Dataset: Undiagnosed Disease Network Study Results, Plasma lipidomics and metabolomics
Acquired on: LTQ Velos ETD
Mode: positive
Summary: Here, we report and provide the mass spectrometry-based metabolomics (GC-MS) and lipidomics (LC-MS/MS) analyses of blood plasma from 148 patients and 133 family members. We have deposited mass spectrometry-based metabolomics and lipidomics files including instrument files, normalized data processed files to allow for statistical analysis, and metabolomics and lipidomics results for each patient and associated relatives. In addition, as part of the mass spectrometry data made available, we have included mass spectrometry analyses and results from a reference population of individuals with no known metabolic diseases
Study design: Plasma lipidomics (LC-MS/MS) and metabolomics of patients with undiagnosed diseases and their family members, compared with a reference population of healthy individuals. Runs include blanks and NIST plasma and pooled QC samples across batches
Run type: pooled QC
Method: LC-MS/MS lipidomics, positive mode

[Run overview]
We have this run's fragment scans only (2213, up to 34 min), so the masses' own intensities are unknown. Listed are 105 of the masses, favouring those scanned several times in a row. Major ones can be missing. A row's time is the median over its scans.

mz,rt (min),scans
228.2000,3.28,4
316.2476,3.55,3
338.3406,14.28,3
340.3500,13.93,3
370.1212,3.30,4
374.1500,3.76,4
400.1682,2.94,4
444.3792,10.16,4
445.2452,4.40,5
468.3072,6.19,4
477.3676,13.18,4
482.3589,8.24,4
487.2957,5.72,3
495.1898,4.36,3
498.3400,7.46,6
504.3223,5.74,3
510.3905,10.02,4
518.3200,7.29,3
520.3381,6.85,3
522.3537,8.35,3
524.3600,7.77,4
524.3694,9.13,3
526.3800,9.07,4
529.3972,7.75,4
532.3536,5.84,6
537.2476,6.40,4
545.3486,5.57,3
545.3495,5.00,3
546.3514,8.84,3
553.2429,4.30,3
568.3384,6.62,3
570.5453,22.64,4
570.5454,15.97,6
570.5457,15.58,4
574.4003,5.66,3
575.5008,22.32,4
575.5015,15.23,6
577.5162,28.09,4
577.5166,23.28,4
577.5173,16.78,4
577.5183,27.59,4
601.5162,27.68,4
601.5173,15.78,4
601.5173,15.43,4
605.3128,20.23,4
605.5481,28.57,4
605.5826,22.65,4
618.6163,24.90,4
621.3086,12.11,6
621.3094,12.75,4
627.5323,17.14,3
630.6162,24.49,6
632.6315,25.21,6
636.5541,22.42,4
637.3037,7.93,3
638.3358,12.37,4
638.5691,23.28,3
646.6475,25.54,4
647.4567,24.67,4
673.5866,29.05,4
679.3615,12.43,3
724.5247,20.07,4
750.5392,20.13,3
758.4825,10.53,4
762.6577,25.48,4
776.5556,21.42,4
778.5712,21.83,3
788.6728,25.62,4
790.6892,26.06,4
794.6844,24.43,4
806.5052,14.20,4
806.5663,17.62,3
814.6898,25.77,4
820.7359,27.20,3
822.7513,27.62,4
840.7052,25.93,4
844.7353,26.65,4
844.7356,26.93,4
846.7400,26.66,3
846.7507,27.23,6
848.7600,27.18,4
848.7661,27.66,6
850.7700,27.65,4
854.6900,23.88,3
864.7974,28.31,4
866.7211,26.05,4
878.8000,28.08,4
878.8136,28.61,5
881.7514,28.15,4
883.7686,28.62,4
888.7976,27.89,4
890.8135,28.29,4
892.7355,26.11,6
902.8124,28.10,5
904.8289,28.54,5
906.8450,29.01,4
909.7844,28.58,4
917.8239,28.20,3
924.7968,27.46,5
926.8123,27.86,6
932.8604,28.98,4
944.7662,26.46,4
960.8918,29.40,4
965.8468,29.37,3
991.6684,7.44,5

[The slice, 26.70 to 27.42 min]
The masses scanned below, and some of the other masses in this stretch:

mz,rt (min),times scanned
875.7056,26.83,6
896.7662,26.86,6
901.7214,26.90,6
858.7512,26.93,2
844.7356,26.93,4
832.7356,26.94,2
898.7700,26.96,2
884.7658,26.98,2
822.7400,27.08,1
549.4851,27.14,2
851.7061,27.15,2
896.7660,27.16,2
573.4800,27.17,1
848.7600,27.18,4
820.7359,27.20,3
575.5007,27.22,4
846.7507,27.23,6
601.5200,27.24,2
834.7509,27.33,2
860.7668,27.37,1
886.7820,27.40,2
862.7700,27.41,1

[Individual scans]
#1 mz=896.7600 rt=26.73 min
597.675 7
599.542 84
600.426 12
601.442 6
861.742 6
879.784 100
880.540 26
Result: Tentative composition C57H100NO6+. What was isolated is the M+2 isotope of that ion.

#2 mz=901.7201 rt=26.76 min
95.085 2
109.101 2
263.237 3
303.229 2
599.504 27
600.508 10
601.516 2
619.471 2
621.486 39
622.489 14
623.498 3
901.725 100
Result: Tentative composition C57H98NaO6+.
Assigned peaks:
95.085 C7H11+
109.101 C8H13+
263.237 C18H31O+
303.229 C18H32NaO2+
599.504 C39H67O4+
623.498 C39H68NaO4+
901.725 C57H98NaO6+ (precursor)

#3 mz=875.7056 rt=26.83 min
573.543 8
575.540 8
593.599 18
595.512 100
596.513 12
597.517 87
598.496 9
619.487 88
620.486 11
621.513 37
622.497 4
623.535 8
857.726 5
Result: Ion formula C55H96NaO6+; adduct and structure open. A better scan would help confirm this.

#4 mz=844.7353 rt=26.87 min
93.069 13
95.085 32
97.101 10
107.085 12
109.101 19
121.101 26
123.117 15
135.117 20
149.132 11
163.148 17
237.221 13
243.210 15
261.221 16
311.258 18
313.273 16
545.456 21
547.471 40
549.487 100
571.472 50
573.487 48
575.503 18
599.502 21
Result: Level 3: TG 50:4 | C53H94O6 | [M+NH4]+.
Assigned peaks:
93.069 C7H9+
95.085 C7H11+
97.101 C7H13+
107.085 C8H11+
109.101 C8H13+
121.101 C9H13+
123.117 C9H15+
135.117 C10H15+
149.132 C11H17+
163.148 C12H19+
237.221 C16H29O+
243.210 C18H27+
261.221 C18H29O+
311.258 C19H35O3+
313.273 C19H37O3+
545.456 C35H61O4+
547.471 C35H63O4+
549.487 C35H65O4+
571.472 C37H63O4+
573.487 C37H65O4+
575.503 C37H67O4+
599.502 C39H67O4+

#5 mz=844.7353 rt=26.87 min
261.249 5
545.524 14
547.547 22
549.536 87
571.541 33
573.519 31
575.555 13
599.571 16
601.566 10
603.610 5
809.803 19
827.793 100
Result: Tentative composition C53H98NO6+.

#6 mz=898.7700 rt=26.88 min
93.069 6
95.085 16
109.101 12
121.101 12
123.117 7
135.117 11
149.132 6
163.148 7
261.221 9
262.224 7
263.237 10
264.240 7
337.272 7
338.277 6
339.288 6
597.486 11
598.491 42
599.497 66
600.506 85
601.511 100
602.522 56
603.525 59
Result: Ion formula C57H102NO6+; adduct and structure open. What was isolated is the M+2 isotope of that ion.

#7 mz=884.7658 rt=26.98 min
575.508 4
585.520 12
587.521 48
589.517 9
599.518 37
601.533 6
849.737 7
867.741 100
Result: Ion C56H102NO6+, likely [M+NH4]+ of C56H98O6; structure open. Confidence 0.87. Class: Glycerolipids.
Assigned peaks:
587.521 C35H71O6+
589.517 C38H69O4+
867.741 C56H99O6+ loss of NH3

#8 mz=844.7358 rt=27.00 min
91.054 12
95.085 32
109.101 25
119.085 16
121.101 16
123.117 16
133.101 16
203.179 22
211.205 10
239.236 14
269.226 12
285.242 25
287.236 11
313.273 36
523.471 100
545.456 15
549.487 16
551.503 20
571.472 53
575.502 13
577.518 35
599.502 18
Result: [M+NH4]+ of TG 50:4, C53H94O6 (rule-based lipid annotation). Only the total of carbons and double bonds is known.
Assigned peaks:
91.054 C7H7+
95.085 C7H11+
109.101 C8H13+
119.085 C9H11+
121.101 C9H13+
123.117 C9H15+
133.101 C10H13+
203.179 C15H23+
211.205 C14H27O+
239.236 C16H31O+
269.226 C20H29+
285.242 C17H33O3+
287.236 C20H31O+
313.273 C19H37O3+
523.471 C33H63O4+
545.456 C35H61O4+
549.487 C35H65O4+
551.503 C35H67O4+
571.472 C37H63O4+
575.502 C37H67O4+
577.518 C37H69O4+
599.502 C39H67O4+

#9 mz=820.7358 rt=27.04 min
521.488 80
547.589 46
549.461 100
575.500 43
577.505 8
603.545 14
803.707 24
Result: Tentative composition C51H98NO6+.

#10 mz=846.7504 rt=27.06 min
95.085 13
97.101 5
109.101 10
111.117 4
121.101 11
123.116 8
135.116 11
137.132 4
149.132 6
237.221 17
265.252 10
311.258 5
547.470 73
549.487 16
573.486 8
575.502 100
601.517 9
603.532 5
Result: triacylglycerol; TG 50:3; C53H96O6; [M+NH4]+.
Assigned peaks:
95.085 C7H11+
97.101 C7H13+
109.101 C8H13+
111.117 C8H15+
121.101 C9H13+
123.116 C9H15+
135.116 C10H15+
137.132 C10H17+
149.132 C11H17+
237.221 C16H29O+
265.252 C18H33O+
311.258 C19H35O3+
547.470 C35H63O4+
549.487 C35H65O4+
573.486 C37H65O4+
575.502 C37H67O4+
601.517 C39H69O4+
603.532 C39H71O4+

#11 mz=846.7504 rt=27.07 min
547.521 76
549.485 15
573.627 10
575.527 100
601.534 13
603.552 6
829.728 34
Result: Ion formula C53H100NO6+; adduct and structure open. Confidence 0.98. Class: Glycerolipids. A better scan would help confirm this.
Assigned peaks:
549.485 C35H65O4+
575.527 C37H69NO3+•
603.552 C36H75O6+
829.728 C53H97O6+ loss of NH3

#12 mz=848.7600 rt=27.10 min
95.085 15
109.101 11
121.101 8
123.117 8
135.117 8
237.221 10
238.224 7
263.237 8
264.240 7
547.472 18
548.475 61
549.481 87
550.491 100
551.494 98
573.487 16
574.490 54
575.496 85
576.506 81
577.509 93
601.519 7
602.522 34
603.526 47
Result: Tentative composition C53H100NO6+. What was isolated is the M+2 isotope of that ion.

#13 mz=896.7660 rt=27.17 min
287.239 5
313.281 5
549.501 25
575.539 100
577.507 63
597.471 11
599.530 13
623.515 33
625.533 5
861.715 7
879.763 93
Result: Tentative composition C57H102NO6+. A better scan would help confirm this. Confidence 0.79.
Assigned peaks:
549.501 C39H65O+
575.539 C38H71O3+
577.507 C36H67NO4+•
597.471 C38H63NO4+•
879.763 C57H101NO5+•

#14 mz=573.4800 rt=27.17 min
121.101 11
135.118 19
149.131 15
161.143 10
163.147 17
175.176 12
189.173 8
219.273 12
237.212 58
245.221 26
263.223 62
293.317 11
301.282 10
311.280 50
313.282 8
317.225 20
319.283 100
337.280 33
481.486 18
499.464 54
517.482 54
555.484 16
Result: Fragments with one fitting formula: 149.131 C11H17+, 121.101 C9H13+.

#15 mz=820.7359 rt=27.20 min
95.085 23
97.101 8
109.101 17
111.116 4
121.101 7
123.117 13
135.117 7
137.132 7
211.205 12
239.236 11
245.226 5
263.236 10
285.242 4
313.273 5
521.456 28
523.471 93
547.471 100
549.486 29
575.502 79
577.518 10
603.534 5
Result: [M+NH4]+ of TG 48:2, C51H94O6 (rule-based lipid annotation). Only the total of carbons and double bonds is known.
Assigned peaks:
95.085 C7H11+
97.101 C7H13+
109.101 C8H13+
111.116 C8H15+
121.101 C9H13+
123.117 C9H15+
135.117 C10H15+
137.132 C10H17+
211.205 C14H27O+
239.236 C16H31O+
245.226 C18H29+
263.236 C18H31O+
285.242 C17H33O3+
313.273 C19H37O3+
521.456 C33H61O4+
523.471 C33H63O4+
547.471 C35H63O4+
549.486 C35H65O4+
575.502 C37H67O4+
577.518 C37H69O4+
603.534 C39H71O4+

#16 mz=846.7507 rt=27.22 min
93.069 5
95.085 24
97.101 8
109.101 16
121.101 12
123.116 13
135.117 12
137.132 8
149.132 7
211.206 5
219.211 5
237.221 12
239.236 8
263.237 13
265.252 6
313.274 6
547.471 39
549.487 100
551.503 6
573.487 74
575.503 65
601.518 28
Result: Level 3: TG 50:3 | C53H96O6 | [M+NH4]+.
Assigned peaks:
93.069 C7H9+
95.085 C7H11+
97.101 C7H13+
109.101 C8H13+
121.101 C9H13+
123.116 C9H15+
135.117 C10H15+
137.132 C10H17+
149.132 C11H17+
211.206 C14H27O+
219.211 C16H27+
237.221 C16H29O+
239.236 C16H31O+
263.237 C18H31O+
265.252 C18H33O+
313.274 C19H37O3+
547.471 C35H63O4+
549.487 C35H65O4+
551.503 C35H67O4+
573.487 C37H65O4+
575.503 C37H67O4+
601.518 C39H69O4+

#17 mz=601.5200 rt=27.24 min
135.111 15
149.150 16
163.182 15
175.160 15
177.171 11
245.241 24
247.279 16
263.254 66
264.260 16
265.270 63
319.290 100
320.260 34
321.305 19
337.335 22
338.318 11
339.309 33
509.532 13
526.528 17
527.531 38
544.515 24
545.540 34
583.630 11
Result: Tentative composition C39H69O4+. A better scan would help confirm this. Some main peaks are unassigned, so the spectrum may be mixed.

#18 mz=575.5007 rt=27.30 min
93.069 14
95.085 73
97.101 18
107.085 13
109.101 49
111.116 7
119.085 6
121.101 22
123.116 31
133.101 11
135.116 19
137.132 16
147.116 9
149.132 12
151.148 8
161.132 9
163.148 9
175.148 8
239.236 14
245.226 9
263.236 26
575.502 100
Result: Ion formula C37H67O4+; adduct and structure open. Confidence 0.99. Class: Glycerolipids.
Assigned peaks:
93.069 C7H9+
95.085 C7H11+
97.101 C7H13+
107.085 C8H11+
109.101 C8H13+
111.116 C8H15+
119.085 C9H11+
121.101 C9H13+
123.116 C9H15+
133.101 C10H13+
135.116 C10H15+
137.132 C10H17+
147.116 C11H15+
149.132 C11H17+
151.148 C11H19+
161.132 C12H17+
163.148 C12H19+
175.148 C13H19+
239.236 C16H31O+
245.226 C18H29+
263.236 C18H31O+
575.502 C37H67O4+ (precursor)

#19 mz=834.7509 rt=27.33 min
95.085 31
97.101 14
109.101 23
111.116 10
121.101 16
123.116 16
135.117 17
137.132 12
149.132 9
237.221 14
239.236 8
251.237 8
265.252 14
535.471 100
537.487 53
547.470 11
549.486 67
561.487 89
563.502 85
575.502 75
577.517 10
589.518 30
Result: triacylglycerol; TG 49:2; C52H96O6; [M+NH4]+.
Assigned peaks:
95.085 C7H11+
97.101 C7H13+
109.101 C8H13+
111.116 C8H15+
121.101 C9H13+
123.116 C9H15+
135.117 C10H15+
137.132 C10H17+
149.132 C11H17+
237.221 C16H29O+
239.236 C16H31O+
251.237 C17H31O+
265.252 C18H33O+
535.471 C34H63O4+
537.487 C34H65O4+
547.470 C35H63O4+
549.486 C35H65O4+
561.487 C36H65O4+
563.502 C36H67O4+
575.502 C37H67O4+
577.517 C37H69O4+
589.518 C38H69O4+

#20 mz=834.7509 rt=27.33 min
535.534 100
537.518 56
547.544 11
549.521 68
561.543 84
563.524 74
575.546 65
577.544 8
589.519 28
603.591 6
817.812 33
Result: Tentative composition C52H100NO6+. A better scan would help confirm this.

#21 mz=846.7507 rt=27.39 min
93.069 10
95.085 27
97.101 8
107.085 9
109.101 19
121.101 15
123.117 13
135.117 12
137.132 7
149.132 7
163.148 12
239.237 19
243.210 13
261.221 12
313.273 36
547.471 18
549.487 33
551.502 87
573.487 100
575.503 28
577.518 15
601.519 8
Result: triacylglycerol; TG 50:3; C53H96O6; [M+NH4]+.
Assigned peaks:
93.069 C7H9+
95.085 C7H11+
97.101 C7H13+
107.085 C8H11+
109.101 C8H13+
121.101 C9H13+
123.117 C9H15+
135.117 C10H15+
137.132 C10H17+
149.132 C11H17+
163.148 C12H19+
239.237 C16H31O+
243.210 C18H27+
261.221 C18H29O+
313.273 C19H37O3+
547.471 C35H63O4+
549.487 C35H65O4+
551.502 C35H67O4+
573.487 C37H65O4+
575.503 C37H67O4+
577.518 C37H69O4+
601.519 C39H69O4+

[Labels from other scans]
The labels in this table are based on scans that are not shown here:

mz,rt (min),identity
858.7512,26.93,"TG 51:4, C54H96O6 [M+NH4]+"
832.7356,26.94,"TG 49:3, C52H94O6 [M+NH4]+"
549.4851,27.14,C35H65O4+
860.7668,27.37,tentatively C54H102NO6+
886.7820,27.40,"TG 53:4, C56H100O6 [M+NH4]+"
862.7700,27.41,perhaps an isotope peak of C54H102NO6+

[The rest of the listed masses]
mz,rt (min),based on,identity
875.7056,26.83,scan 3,probably C55H96NaO6+
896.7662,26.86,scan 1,perhaps an isotope peak of C57H100NO6+
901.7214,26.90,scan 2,tentatively C57H98NaO6+
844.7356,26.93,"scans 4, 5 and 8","TG 50:4, C53H94O6 [M+NH4]+"
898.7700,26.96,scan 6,perhaps an isotope peak of C57H102NO6+
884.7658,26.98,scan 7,probably C56H98O6 [M+NH4]+
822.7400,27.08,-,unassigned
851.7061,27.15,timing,probably [M+Na]+ of the molecule that gives 846.7507 (TG 50:3)
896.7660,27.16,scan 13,tentatively C57H102NO6+
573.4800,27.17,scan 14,unassigned
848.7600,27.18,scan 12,perhaps an isotope peak of C53H100NO6+
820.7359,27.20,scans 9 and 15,"TG 48:2, C51H94O6 [M+NH4]+"
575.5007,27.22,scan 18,C37H67O4+
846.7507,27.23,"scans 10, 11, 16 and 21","TG 50:3, C53H96O6 [M+NH4]+"
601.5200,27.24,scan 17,tentatively C39H69O4+ (the spectrum may be mixed)
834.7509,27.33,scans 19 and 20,"TG 49:2, C52H96O6 [M+NH4]+"

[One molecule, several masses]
- At 27.23 min, 2 masses probably come from one molecule, TG 50:3 (C53H96O6): 846.7507 [M+NH4]+ and 851.7061 [M+Na]+.